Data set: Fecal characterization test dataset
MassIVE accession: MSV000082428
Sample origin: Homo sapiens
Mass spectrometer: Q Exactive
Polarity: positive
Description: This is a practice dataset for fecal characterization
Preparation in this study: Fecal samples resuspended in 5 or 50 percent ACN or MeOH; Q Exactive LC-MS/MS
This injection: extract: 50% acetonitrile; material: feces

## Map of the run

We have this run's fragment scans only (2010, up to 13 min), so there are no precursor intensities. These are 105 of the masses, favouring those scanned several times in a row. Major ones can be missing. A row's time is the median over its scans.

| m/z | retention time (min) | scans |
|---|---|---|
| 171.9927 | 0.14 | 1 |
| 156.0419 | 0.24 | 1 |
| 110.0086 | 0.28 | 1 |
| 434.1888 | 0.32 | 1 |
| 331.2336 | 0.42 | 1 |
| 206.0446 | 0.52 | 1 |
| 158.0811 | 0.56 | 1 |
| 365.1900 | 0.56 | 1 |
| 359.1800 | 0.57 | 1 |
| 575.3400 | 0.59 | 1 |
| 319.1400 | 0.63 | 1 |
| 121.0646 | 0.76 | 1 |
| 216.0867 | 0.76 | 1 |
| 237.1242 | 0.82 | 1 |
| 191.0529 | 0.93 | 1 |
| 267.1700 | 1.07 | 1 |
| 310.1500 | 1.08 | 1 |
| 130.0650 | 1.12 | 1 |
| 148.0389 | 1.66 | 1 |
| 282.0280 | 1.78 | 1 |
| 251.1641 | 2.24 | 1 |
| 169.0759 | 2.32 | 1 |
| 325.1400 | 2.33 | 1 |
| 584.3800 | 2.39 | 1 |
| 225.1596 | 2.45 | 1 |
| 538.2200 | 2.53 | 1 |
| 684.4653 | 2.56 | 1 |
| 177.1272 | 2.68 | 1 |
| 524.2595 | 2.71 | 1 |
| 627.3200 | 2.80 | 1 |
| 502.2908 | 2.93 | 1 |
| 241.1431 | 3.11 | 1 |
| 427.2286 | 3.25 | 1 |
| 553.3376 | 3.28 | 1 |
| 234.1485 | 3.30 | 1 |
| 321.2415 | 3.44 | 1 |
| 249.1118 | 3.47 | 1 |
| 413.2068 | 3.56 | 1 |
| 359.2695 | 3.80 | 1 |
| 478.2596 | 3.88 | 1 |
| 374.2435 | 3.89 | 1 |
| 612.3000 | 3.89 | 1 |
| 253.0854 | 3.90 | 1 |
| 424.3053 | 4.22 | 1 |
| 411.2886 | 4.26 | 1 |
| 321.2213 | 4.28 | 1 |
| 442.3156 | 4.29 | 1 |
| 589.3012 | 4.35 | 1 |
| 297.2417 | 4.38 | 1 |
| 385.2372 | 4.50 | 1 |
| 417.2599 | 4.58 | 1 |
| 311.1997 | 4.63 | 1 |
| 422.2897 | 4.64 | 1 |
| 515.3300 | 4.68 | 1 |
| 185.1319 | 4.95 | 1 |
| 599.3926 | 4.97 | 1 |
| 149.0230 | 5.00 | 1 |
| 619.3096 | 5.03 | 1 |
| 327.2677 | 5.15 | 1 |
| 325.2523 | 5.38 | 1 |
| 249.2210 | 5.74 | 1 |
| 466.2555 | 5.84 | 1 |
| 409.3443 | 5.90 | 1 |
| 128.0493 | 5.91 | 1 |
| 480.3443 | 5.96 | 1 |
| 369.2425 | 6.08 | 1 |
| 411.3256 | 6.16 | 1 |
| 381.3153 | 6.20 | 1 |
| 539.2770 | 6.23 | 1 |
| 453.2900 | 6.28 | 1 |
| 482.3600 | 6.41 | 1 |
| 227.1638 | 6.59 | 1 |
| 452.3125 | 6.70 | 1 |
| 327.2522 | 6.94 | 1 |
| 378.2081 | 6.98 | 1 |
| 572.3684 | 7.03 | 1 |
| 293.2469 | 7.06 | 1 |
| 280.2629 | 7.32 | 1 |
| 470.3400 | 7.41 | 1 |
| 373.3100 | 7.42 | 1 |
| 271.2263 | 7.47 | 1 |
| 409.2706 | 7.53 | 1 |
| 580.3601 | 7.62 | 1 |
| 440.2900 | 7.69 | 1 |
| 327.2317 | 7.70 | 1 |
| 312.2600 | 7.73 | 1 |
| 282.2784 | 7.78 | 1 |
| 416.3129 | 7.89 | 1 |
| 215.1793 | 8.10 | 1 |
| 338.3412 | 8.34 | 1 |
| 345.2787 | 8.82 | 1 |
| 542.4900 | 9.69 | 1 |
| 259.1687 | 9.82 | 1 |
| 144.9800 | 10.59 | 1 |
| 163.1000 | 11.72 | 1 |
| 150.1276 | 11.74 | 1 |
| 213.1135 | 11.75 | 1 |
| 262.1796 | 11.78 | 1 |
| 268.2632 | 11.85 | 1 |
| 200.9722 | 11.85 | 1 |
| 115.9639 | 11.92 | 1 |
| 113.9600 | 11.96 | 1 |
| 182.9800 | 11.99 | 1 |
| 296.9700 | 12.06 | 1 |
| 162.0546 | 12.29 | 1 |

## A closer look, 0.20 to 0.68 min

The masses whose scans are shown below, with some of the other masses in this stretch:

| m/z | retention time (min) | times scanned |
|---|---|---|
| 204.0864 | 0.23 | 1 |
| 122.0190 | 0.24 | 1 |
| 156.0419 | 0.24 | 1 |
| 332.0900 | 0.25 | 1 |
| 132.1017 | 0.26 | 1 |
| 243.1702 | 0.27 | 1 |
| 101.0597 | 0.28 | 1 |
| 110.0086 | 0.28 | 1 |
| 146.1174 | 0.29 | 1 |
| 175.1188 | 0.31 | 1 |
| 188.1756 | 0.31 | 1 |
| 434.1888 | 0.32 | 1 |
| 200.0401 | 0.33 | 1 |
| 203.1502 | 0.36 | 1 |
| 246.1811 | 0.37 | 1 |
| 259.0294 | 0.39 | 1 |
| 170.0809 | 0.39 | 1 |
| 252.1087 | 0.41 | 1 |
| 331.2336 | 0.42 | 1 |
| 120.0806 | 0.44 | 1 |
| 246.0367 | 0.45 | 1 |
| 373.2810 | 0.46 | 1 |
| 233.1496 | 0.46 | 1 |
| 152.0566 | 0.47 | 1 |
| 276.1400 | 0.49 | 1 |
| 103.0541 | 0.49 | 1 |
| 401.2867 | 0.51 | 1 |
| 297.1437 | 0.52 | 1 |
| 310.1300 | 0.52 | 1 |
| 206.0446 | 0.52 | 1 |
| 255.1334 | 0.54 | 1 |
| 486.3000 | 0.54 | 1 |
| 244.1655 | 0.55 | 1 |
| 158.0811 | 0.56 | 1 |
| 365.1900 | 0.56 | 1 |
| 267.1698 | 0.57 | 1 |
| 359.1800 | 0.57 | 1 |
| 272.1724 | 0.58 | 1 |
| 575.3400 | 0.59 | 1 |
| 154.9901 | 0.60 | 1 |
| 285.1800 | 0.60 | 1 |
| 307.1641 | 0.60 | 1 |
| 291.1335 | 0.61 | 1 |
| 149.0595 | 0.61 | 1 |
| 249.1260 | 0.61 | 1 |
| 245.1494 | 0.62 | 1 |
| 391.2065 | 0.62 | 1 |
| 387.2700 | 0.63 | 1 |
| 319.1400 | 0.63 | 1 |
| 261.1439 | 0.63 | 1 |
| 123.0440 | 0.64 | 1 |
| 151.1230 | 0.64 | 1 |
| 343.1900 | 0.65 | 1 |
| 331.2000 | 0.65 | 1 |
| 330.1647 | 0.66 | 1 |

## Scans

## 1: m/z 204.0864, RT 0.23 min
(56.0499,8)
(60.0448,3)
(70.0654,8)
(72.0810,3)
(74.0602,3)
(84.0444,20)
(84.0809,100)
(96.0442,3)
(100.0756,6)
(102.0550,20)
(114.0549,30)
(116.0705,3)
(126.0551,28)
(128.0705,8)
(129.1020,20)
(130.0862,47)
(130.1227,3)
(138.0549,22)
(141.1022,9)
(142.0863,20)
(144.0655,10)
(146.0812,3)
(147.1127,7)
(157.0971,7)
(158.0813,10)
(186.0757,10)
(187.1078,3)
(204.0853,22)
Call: Composition C8H14NO5+; not identified further. Confidence 1.00. Likely class: Organooxygen compounds.
Peak formulas, by exact mass: 56.0499 C3H6N+ | 70.0654 C4H8N+ | 84.0444 C4H6NO+ | 84.0809 C5H10N+ | 100.0756 C5H10NO+ | 102.0550 C4H8NO2+ | 114.0549 C5H8NO2+ | 126.0551 C6H8NO2+ | 128.0705 C6H10NO2+ | 130.0862 C6H12NO2+ | 138.0549 C7H8NO2+ | 142.0863 C7H12NO2+ | 144.0655 C6H10NO3+ | 158.0813 C7H12NO3+ | 186.0757 C8H12NO4+ | 204.0853 C8H14NO5+ precursor

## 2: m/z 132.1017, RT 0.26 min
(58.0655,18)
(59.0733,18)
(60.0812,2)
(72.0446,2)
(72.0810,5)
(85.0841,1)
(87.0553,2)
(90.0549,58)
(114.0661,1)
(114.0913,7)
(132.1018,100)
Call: C6H14NO2+; most likely C6H13NO2 as [M+H]+. No structure assigned. Confidence 0.71.
Peak formulas, by exact mass: 58.0655 C3H8N+ | 72.0810 C4H10N+ | 90.0549 C3H8NO2+ | 114.0913 C6H12NO+ | 132.1018 C6H14NO2+ precursor

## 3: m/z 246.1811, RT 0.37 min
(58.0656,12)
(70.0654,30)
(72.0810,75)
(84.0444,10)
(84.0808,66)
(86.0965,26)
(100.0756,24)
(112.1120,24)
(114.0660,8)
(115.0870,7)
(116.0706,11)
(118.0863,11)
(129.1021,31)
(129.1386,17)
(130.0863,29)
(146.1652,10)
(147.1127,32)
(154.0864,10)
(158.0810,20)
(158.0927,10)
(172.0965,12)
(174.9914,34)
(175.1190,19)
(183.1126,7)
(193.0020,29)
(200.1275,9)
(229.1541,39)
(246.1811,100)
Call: C11H24N3O3+; most likely C11H23N3O3 as [M+H]+. No structure assigned. Confidence 0.94.
Peak formulas, by exact mass: 58.0656 C3H8N+ | 70.0654 C4H8N+ | 72.0810 C4H10N+ | 84.0444 C4H6NO+ | 84.0808 C5H10N+ | 86.0965 C5H12N+ | 100.0756 C5H10NO+ | 112.1120 C7H14N+ | 114.0660 C4H8N3O+ | 115.0870 C5H11N2O+ | 116.0706 C5H10NO2+ | 118.0863 C5H12NO2+ | 129.1021 C6H13N2O+ | 129.1386 C7H17N2+ | 130.0863 C6H12NO2+ | 146.1652 C7H20N3+ | 147.1127 C6H15N2O2+ | 154.0864 C8H12NO2+ | 158.0810 C7H12NO3+ | 158.0927 C6H12N3O2+ | 172.0965 C8H14NO3+ | 183.1126 C9H15N2O2+ | 200.1275 C10H18NO3+ | 229.1541 C11H21N2O3+ | 246.1811 C11H24N3O3+ precursor
Chance of each structure for C11H23N3O3 [M+H]+: N8-succinylspermidine, NCCCNCCCCNC(=O)CCC(=O)O (45%) | something else (55%)

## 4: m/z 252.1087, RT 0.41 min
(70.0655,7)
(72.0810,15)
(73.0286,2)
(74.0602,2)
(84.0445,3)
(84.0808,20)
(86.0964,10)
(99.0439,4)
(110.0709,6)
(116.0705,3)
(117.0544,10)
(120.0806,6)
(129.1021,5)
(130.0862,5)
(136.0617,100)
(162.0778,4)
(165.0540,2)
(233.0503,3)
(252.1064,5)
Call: C10H14N5O3+; most likely C10H13N5O3 as [M+H]+. No structure assigned. Confidence 0.94.
Peak formulas, by exact mass: 70.0655 C4H8N+ | 72.0810 C4H10N+ | 84.0808 C5H10N+ | 99.0439 C5H7O2+ | 110.0709 C5H8N3+ | 117.0544 C5H9O3+ | 120.0806 C8H10N+ | 130.0862 C6H12NO2+ | 136.0617 C5H6N5+ | 252.1064 C10H14N5O3+ precursor

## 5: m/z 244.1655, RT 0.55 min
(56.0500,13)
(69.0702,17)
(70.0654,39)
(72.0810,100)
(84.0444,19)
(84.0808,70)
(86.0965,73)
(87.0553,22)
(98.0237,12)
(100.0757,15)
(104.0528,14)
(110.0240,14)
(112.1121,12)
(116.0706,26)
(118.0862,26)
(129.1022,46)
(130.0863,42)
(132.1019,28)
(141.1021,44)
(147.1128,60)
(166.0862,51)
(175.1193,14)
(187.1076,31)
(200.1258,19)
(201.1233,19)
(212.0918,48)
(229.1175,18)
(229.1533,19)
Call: C11H22N3O3+; most likely C11H21N3O3 as [M+H]+. No structure assigned. Confidence 0.82.
Peak formulas, by exact mass: 56.0500 C3H6N+ | 69.0702 C5H9+ | 70.0654 C4H8N+ | 72.0810 C4H10N+ | 84.0444 C4H6NO+ | 84.0808 C5H10N+ | 86.0965 C5H12N+ | 87.0553 C3H7N2O+ | 98.0237 C4H4NO2+ | 100.0757 C5H10NO+ | 110.0240 C5H4NO2+ | 112.1121 C7H14N+ | 116.0706 C5H10NO2+ | 118.0862 C5H12NO2+ | 129.1022 C6H13N2O+ | 130.0863 C6H12NO2+ | 132.1019 C6H14NO2+ | 141.1021 C7H13N2O+ | 147.1128 C6H15N2O2+ | 166.0862 C9H12NO2+ | 187.1076 C8H15N2O3+ | 201.1233 C9H17N2O3+
Chance of each structure for C11H21N3O3 [M+H]+: Lysylproline, NCCCCC(N)C(=O)N1CCCC1C(=O)O (10%) | prolyllysine, NCCCCC(NC(=O)C1CCCN1)C(=O)O (5%) | something else (85%)

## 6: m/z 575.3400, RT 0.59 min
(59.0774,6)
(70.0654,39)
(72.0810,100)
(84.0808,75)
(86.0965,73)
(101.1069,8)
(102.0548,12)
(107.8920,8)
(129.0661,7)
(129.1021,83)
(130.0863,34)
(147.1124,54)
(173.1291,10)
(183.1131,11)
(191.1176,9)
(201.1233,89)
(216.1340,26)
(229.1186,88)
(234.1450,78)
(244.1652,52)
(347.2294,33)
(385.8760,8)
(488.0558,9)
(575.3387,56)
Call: C25H47N6O9+; most likely C25H46N6O9 as [M+H]+. No structure assigned. Confidence 0.99. Likely class: Carboxylic acids and derivatives.
Peak formulas, by exact mass: 70.0654 C4H8N+ | 72.0810 C4H10N+ | 84.0808 C5H10N+ | 86.0965 C5H12N+ | 101.1069 C5H13N2+ | 102.0548 C4H8NO2+ | 129.0661 C5H9N2O2+ | 129.1021 C6H13N2O+ | 130.0863 C6H12NO2+ | 147.1124 C6H15N2O2+ | 173.1291 C8H17N2O2+ | 183.1131 C9H15N2O2+ | 191.1176 C11H15N2O+ | 201.1233 C9H17N2O3+ | 216.1340 C9H18N3O3+ | 229.1186 C10H17N2O4+ | 234.1450 C9H20N3O4+ | 244.1652 C11H22N3O3+ | 347.2294 C15H31N4O5+ | 575.3387 C25H47N6O9+ precursor
Chance of each structure for C25H46N6O9 [M+H]+: CCC(C)C(NC(=O)C(CCC(=O)O)NC(=O)C(N)C(C)C)C(=O)NC(CO)C(=O)NC(CCCCN)C(=O)O (in silico) (13%) | something else (87%)

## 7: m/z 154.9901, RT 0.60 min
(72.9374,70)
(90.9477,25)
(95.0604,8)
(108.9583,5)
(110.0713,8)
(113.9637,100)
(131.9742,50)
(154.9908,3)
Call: Likely inorganic or metal-containing ion. Confidence 0.80.

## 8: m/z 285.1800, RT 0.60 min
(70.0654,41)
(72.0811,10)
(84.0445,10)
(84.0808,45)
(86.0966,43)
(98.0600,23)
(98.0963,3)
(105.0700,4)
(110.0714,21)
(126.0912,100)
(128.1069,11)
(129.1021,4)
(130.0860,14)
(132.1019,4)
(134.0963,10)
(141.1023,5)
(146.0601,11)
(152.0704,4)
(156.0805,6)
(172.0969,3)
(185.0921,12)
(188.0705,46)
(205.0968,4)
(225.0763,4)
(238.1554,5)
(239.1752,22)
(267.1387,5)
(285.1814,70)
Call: C14H25N2O4+; most likely C14H24N2O4 as [M+H]+. No structure assigned. Confidence 0.82.
Peak formulas, by exact mass: 70.0654 C4H8N+ | 72.0811 C4H10N+ | 84.0445 C4H6NO+ | 84.0808 C5H10N+ | 86.0966 C5H12N+ | 98.0600 C5H8NO+ | 105.0700 C8H9+ | 126.0912 C7H12NO+ | 128.1069 C7H14NO+ | 129.1021 C6H13N2O+ | 130.0860 C6H12NO2+ | 134.0963 C9H12N+ | 141.1023 C7H13N2O+ | 146.0601 C9H8NO+ | 156.0805 C11H10N+ | 185.0921 C8H13N2O3+ | 239.1752 C13H23N2O2+ | 285.1814 C14H25N2O4+ precursor
Chance of each structure for C14H24N2O4 [M+H]+: CCC(C)C(NC(=O)C1CCCN(C(C)=O)C1)C(=O)O (14%) | something else (86%)

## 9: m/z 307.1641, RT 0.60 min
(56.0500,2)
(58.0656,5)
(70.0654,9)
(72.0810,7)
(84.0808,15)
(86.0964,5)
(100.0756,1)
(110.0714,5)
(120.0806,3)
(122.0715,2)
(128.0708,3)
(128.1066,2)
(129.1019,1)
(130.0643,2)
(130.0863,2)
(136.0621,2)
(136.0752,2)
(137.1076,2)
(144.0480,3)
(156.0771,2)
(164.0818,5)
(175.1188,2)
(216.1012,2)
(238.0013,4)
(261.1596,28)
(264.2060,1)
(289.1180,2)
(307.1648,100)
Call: Best ion formula, uncertain: C16H23N2O4+. Confidence 0.74.
Peak formulas, by exact mass: 56.0500 C3H6N+ | 58.0656 C3H8N+ | 70.0654 C4H8N+ | 72.0810 C4H10N+ | 84.0808 C5H10N+ | 86.0964 C5H12N+ | 100.0756 C5H10NO+ | 120.0806 C8H10N+ | 128.0708 C6H10NO2+ | 128.1066 C7H14NO+ | 129.1019 C6H13N2O+ | 130.0643 C9H8N+ | 130.0863 C6H12NO2+ | 136.0752 C8H10NO+ | 137.1076 C8H13N2+ | 216.1012 C13H14NO2+ | 261.1596 C15H21N2O2+ | 307.1648 C16H23N2O4+ precursor

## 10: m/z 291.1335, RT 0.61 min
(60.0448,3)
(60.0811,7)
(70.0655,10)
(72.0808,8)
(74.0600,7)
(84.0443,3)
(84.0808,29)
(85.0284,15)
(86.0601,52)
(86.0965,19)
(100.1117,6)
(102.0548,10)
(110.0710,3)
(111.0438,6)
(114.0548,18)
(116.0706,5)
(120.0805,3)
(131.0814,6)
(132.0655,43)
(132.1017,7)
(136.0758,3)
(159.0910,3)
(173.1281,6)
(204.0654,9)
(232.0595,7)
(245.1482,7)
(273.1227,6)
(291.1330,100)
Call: Composition C15H19N2O4+; not identified further. Confidence 0.98.
Peak formulas, by exact mass: 60.0448 C2H6NO+ | 60.0811 C3H10N+ | 70.0655 C4H8N+ | 72.0808 C4H10N+ | 74.0600 C3H8NO+ | 84.0443 C4H6NO+ | 84.0808 C5H10N+ | 85.0284 C4H5O2+ | 86.0601 C4H8NO+ | 86.0965 C5H12N+ | 100.1117 C6H14N+ | 102.0548 C4H8NO2+ | 111.0438 C6H7O2+ | 114.0548 C5H8NO2+ | 116.0706 C5H10NO2+ | 120.0805 C8H10N+ | 131.0814 C5H11N2O2+ | 132.0655 C5H10NO3+ | 132.1017 C6H14NO2+ | 136.0758 C8H10NO+ | 159.0910 C10H11N2+ | 204.0654 C11H10NO3+ | 232.0595 C12H10NO4+ | 273.1227 C15H17N2O3+ | 291.1330 C15H19N2O4+ precursor
Chance of each structure: 2-(butanoylamino)-3-(5-hydroxy-1H-indol-3-yl)propanoic acid, CCCC(=O)NC(Cc1c[nH]c2ccc(O)cc12)C(=O)O as [M+H]+ (7%) | C[N+](C)(C)CC(O)CC(=O)N1C(=O)c2ccccc2C1=O as [M]+ (in silico) (6%) | something else (87%)

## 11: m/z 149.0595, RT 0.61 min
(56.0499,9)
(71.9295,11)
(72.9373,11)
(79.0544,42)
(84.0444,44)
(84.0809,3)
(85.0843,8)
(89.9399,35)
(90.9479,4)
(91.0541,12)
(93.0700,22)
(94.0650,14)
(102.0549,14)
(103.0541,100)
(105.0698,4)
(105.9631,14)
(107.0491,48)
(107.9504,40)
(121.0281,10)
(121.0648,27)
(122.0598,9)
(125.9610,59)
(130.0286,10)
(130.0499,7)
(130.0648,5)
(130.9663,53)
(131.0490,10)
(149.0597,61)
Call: C9H9O2+; most likely C9H8O2 as [M+H]+. No structure assigned.

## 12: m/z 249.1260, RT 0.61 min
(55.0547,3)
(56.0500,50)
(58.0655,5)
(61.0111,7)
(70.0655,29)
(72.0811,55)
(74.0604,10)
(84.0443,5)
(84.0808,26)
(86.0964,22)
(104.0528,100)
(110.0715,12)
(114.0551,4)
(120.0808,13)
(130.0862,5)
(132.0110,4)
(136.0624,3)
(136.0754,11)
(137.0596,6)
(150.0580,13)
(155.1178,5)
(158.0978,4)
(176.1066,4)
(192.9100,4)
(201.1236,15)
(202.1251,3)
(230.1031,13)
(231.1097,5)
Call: C10H21N2O3S+; most likely C10H20N2O3S as [M+H]+. No structure assigned. A better scan would help confirm this. Confidence 0.79.
Peak formulas, by exact mass: 56.0500 C3H6N+ | 58.0655 C3H8N+ | 61.0111 C2H5S+ | 70.0655 C4H8N+ | 72.0811 C4H10N+ | 74.0604 C3H8NO+ | 84.0443 C4H6NO+ | 84.0808 C5H10N+ | 86.0964 C5H12N+ | 104.0528 C4H10NS+ | 120.0808 C8H10N+ | 130.0862 C6H12NO2+ | 136.0754 C8H10NO+ | 137.0596 C8H9O2+ | 150.0580 C5H12NO2S+ | 155.1178 C8H15N2O+ | 201.1236 C9H17N2O3+
Chance of each structure for C10H20N2O3S [M+H]+: met-val, CSCCC(N)C(=O)NC(C(=O)O)C(C)C (8%) | CSCCC(NC(=O)C(N)C(C)C)C(=O)O (4%) | something else (88%)

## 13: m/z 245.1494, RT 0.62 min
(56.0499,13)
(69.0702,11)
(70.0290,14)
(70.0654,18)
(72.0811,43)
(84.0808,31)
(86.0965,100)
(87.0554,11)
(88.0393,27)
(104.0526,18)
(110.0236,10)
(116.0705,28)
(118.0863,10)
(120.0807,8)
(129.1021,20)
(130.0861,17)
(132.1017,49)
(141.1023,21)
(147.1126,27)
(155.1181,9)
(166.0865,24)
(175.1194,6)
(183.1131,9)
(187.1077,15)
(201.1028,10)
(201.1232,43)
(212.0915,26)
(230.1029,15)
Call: C11H21N2O4+; most likely C11H20N2O4 as [M+H]+. No structure assigned. Confidence 0.91.
Peak formulas, by exact mass: 56.0499 C3H6N+ | 69.0702 C5H9+ | 70.0290 C3H4NO+ | 70.0654 C4H8N+ | 72.0811 C4H10N+ | 84.0808 C5H10N+ | 86.0965 C5H12N+ | 87.0554 C3H7N2O+ | 88.0393 C3H6NO2+ | 110.0236 C5H4NO2+ | 116.0705 C5H10NO2+ | 118.0863 C5H12NO2+ | 120.0807 C8H10N+ | 129.1021 C6H13N2O+ | 130.0861 C6H12NO2+ | 132.1017 C6H14NO2+ | 141.1023 C7H13N2O+ | 147.1126 C6H15N2O2+ | 155.1181 C8H15N2O+ | 166.0865 C9H12NO2+ | 183.1131 C9H15N2O2+ | 187.1077 C8H15N2O3+ | 201.1232 C9H17N2O3+

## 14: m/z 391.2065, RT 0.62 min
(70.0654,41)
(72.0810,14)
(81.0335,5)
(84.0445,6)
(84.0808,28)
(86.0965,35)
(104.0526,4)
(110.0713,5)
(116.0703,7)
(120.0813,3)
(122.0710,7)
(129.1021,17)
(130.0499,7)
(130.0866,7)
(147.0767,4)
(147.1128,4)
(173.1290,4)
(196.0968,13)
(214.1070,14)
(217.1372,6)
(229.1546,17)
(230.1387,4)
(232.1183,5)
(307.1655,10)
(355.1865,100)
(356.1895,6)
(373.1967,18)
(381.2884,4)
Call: C17H31N2O8+; most likely C17H30N2O8 as [M+H]+. No structure assigned. Confidence 0.77.
Peak formulas, by exact mass: 70.0654 C4H8N+ | 72.0810 C4H10N+ | 81.0335 C5H5O+ | 84.0445 C4H6NO+ | 84.0808 C5H10N+ | 86.0965 C5H12N+ | 116.0703 C5H10NO2+ | 129.1021 C6H13N2O+ | 130.0499 C5H8NO3+ | 130.0866 C6H12NO2+ | 147.0767 C5H11N2O3+ | 147.1128 C6H15N2O2+ | 173.1290 C8H17N2O2+ | 196.0968 C10H14NO3+ | 214.1070 C10H16NO4+ | 229.1546 C11H21N2O3+ | 232.1183 C10H18NO5+ | 307.1655 C16H23N2O4+ | 355.1865 C17H27N2O6+ | 373.1967 C17H29N2O7+

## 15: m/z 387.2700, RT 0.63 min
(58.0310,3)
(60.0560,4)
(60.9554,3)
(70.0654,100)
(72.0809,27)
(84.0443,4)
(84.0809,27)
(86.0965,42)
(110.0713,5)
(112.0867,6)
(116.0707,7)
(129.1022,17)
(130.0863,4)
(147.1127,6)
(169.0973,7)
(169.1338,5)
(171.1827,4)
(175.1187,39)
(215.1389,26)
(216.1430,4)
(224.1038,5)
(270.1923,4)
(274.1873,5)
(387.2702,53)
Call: [M+H]+ of C17H34N6O4; a weak lead is VIR, CCC(C)C(NC(=O)C(N)C(C)C)C(=O)NC(CCCN=C(N)N)C(=O)O or something close to it. Confidence 0.51. Likely class: Polypeptides.
Peak formulas, by exact mass: 70.0654 C4H8N+ | 72.0809 C4H10N+ | 84.0443 C4H6NO+ | 84.0809 C5H10N+ | 86.0965 C5H12N+ | 110.0713 C5H8N3+ | 112.0867 C5H10N3+ | 116.0707 C5H10NO2+ | 129.1022 C6H13N2O+ | 130.0863 C6H12NO2+ | 147.1127 C6H15N2O2+ | 169.0973 C8H13N2O2+ | 169.1338 C9H17N2O+ | 175.1187 C6H15N4O2+ | 215.1389 C10H19N2O3+ | 274.1873 C11H24N5O3+ | 387.2702 C17H35N6O4+ precursor

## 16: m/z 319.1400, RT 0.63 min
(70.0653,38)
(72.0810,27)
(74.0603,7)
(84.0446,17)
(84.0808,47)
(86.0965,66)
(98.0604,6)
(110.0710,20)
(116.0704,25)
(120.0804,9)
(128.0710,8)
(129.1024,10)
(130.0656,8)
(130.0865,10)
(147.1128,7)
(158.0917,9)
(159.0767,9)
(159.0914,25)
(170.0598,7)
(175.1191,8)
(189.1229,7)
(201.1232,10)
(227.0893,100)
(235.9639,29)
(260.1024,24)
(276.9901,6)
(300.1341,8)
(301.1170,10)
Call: Fragments with one fitting formula: 159.0914 C10H11N2+, 159.0767 C6H11N2O3+, 158.0917 C6H12N3O2+, 147.1128 C6H15N2O2+, 130.0865 C6H12NO2+, 130.0656 C9H8N+, 129.1024 C6H13N2O+, 128.0710 C6H10NO2+, 120.0804 C8H10N+, 116.0704 C5H10NO2+, 110.0710 C5H8N3+, 98.0604 C5H8NO+, 86.0965 C5H12N+, 84.0808 C5H10N+, 84.0446 C4H6NO+, 74.0603 C3H8NO+, 72.0810 C4H10N+, 70.0653 C4H8N+. Often a marker: 159.0914 (tryptophan immonium), 110.0710 (histidine immonium), 86.0965 (leucine or isoleucine immonium); isomers are possible. Formula candidates: C15H19N4O4+, score 0.24. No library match.

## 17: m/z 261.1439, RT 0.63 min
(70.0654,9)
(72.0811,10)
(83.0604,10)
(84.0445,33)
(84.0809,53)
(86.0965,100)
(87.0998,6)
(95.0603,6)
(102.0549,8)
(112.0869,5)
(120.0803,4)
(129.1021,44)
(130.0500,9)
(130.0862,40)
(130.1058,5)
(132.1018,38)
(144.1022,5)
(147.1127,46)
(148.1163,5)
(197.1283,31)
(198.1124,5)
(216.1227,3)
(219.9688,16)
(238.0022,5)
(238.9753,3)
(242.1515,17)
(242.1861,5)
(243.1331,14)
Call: C11H21N2O5+; most likely C11H20N2O5 as [M+H]+. No structure assigned. A better scan would help confirm this. Confidence 0.92.
Peak formulas, by exact mass: 70.0654 C4H8N+ | 72.0811 C4H10N+ | 83.0604 C4H7N2+ | 84.0445 C4H6NO+ | 84.0809 C5H10N+ | 86.0965 C5H12N+ | 95.0603 C5H7N2+ | 102.0549 C4H8NO2+ | 120.0803 C8H10N+ | 129.1021 C6H13N2O+ | 130.0500 C5H8NO3+ | 130.0862 C6H12NO2+ | 132.1018 C6H14NO2+ | 144.1022 C7H14NO2+ | 147.1127 C6H15N2O2+ | 197.1283 C10H17N2O2+ | 198.1124 C10H16NO3+ | 243.1331 C11H19N2O4+
Chance of each structure for C11H20N2O5 [M+H]+: Glu-Leu, CC(C)CC(NC(=O)C(N)CCC(=O)O)C(=O)O (17%) | glutamylisoleucine, CCC(C)C(NC(=O)C(N)CCC(=O)O)C(=O)O (9%) | something else (74%)

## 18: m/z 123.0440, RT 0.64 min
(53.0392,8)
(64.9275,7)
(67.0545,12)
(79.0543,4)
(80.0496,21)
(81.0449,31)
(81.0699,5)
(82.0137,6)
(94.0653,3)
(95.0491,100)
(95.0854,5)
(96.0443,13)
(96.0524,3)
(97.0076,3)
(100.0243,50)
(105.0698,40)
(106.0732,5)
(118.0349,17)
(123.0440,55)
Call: C7H7O2+; most likely C7H6O2 as [M+H]+. No structure assigned.

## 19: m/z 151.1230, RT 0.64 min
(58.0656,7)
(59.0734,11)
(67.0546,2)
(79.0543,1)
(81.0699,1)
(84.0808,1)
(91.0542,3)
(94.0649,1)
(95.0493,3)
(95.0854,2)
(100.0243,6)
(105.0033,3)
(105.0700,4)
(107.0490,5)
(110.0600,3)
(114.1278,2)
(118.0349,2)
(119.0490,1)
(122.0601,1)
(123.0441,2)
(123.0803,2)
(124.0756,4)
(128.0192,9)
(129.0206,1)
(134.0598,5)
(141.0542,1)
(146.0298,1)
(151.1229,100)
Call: Best ion formula, uncertain: C9H15N2+. The call may need more than this one scan.

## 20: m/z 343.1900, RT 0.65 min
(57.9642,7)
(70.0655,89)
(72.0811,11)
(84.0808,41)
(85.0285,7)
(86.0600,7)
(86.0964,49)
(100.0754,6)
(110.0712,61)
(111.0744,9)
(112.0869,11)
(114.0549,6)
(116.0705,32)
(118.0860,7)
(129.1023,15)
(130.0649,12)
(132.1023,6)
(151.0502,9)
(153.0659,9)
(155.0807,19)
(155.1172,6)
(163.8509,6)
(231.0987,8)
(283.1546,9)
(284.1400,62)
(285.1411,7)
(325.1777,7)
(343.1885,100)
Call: Fragments with one fitting formula: 153.0659 C7H9N2O2+, 132.1023 C6H14NO2+, 130.0649 C9H8N+, 129.1023 C6H13N2O+, 118.0860 C5H12NO2+, 116.0705 C5H10NO2+, 114.0549 C5H8NO2+, 112.0869 C5H10N3+, 110.0712 C5H8N3+, 100.0754 C5H10NO+, 86.0964 C5H12N+, 86.0600 C4H8NO+, 85.0285 C4H5O2+, 84.0808 C5H10N+, 72.0811 C4H10N+, 70.0655 C4H8N+. Often a marker: 110.0712 (histidine immonium), 86.0964 (leucine or isoleucine immonium), 84.0808 (lysine or pipecolate immonium); isomers are possible. No confident formula. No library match.

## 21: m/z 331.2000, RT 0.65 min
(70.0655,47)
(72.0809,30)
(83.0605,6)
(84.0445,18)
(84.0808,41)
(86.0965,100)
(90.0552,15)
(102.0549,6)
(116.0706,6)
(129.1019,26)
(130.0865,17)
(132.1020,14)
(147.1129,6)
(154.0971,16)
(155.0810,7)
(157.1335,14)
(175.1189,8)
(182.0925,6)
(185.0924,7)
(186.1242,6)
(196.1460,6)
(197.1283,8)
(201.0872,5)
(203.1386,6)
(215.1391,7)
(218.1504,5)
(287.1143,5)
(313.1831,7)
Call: Fragments with one fitting formula: 157.1335 C8H17N2O+, 154.0971 C7H12N3O+, 147.1129 C6H15N2O2+, 132.1020 C6H14NO2+, 130.0865 C6H12NO2+, 129.1019 C6H13N2O+, 116.0706 C5H10NO2+, 102.0549 C4H8NO2+, 90.0552 C3H8NO2+, 86.0965 C5H12N+, 84.0808 C5H10N+, 84.0445 C4H6NO+, 83.0605 C4H7N2+, 72.0809 C4H10N+, 70.0655 C4H8N+. Often a marker: 86.0965 (leucine or isoleucine immonium), 84.0808 (lysine or pipecolate immonium), 84.0445 (glutamate or glutamine fragment); isomers are possible. Formula candidates: C19H27N2O3+, score 0.15. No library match.

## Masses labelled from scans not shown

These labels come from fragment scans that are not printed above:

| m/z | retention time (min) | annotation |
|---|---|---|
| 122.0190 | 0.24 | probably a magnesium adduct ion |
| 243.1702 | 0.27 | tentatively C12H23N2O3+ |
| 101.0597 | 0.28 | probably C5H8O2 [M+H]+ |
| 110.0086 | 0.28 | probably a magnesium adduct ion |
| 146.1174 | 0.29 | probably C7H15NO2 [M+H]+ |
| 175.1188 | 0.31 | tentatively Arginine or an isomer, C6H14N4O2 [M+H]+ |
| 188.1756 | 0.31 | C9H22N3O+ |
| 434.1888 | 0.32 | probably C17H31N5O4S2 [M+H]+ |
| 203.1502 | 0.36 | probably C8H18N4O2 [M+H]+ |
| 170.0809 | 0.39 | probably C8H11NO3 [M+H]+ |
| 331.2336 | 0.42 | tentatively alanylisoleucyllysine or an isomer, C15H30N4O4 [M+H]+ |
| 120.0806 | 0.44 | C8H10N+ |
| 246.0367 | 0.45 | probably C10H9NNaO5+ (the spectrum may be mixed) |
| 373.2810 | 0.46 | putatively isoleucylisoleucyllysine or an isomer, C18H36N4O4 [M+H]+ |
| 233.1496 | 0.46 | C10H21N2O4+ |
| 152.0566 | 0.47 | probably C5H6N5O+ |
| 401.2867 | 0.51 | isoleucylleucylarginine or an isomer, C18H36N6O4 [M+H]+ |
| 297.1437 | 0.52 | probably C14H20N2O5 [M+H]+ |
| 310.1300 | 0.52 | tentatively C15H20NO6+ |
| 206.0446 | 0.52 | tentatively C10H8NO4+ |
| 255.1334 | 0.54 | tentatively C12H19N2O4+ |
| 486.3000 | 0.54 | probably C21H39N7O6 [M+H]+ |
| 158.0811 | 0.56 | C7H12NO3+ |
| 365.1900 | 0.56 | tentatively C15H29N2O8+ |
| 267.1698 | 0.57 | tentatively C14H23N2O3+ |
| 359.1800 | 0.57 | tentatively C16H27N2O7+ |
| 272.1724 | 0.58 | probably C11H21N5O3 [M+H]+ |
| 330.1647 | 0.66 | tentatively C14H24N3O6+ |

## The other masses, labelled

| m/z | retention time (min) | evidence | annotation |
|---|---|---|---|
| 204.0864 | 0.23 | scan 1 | C8H14NO5+ |
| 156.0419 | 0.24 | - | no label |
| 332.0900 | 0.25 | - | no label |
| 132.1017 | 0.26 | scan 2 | probably C6H13NO2 [M+H]+ |
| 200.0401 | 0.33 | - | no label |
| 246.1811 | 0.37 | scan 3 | probably C11H23N3O3 [M+H]+ |
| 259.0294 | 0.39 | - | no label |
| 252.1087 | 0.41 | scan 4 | probably C10H13N5O3 [M+H]+ |
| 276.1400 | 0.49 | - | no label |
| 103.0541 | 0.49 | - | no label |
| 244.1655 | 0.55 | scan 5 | probably C11H21N3O3 [M+H]+ |
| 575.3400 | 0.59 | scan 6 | probably C25H46N6O9 [M+H]+ |
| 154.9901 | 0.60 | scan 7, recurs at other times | probably an inorganic or metal-containing ion (perhaps background, or a peak's tail) |
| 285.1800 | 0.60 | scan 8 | probably C14H24N2O4 [M+H]+ |
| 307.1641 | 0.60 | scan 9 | tentatively C16H23N2O4+ |
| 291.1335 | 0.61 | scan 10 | C15H19N2O4+ |
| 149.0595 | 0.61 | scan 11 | probably C9H8O2 [M+H]+ |
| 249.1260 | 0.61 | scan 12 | probably C10H20N2O3S [M+H]+ |
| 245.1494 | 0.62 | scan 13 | probably C11H20N2O4 [M+H]+ |
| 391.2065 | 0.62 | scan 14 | probably C17H30N2O8 [M+H]+ |
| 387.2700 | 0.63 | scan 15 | tentatively VIR or an isomer, C17H34N6O4 [M+H]+ |
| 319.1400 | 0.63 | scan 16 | no label |
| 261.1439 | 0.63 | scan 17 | probably C11H20N2O5 [M+H]+ |
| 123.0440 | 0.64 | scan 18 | probably C7H6O2 [M+H]+ |
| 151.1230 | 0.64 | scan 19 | tentatively C9H15N2+ |
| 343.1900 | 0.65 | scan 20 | no label |
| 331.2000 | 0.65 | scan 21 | no label |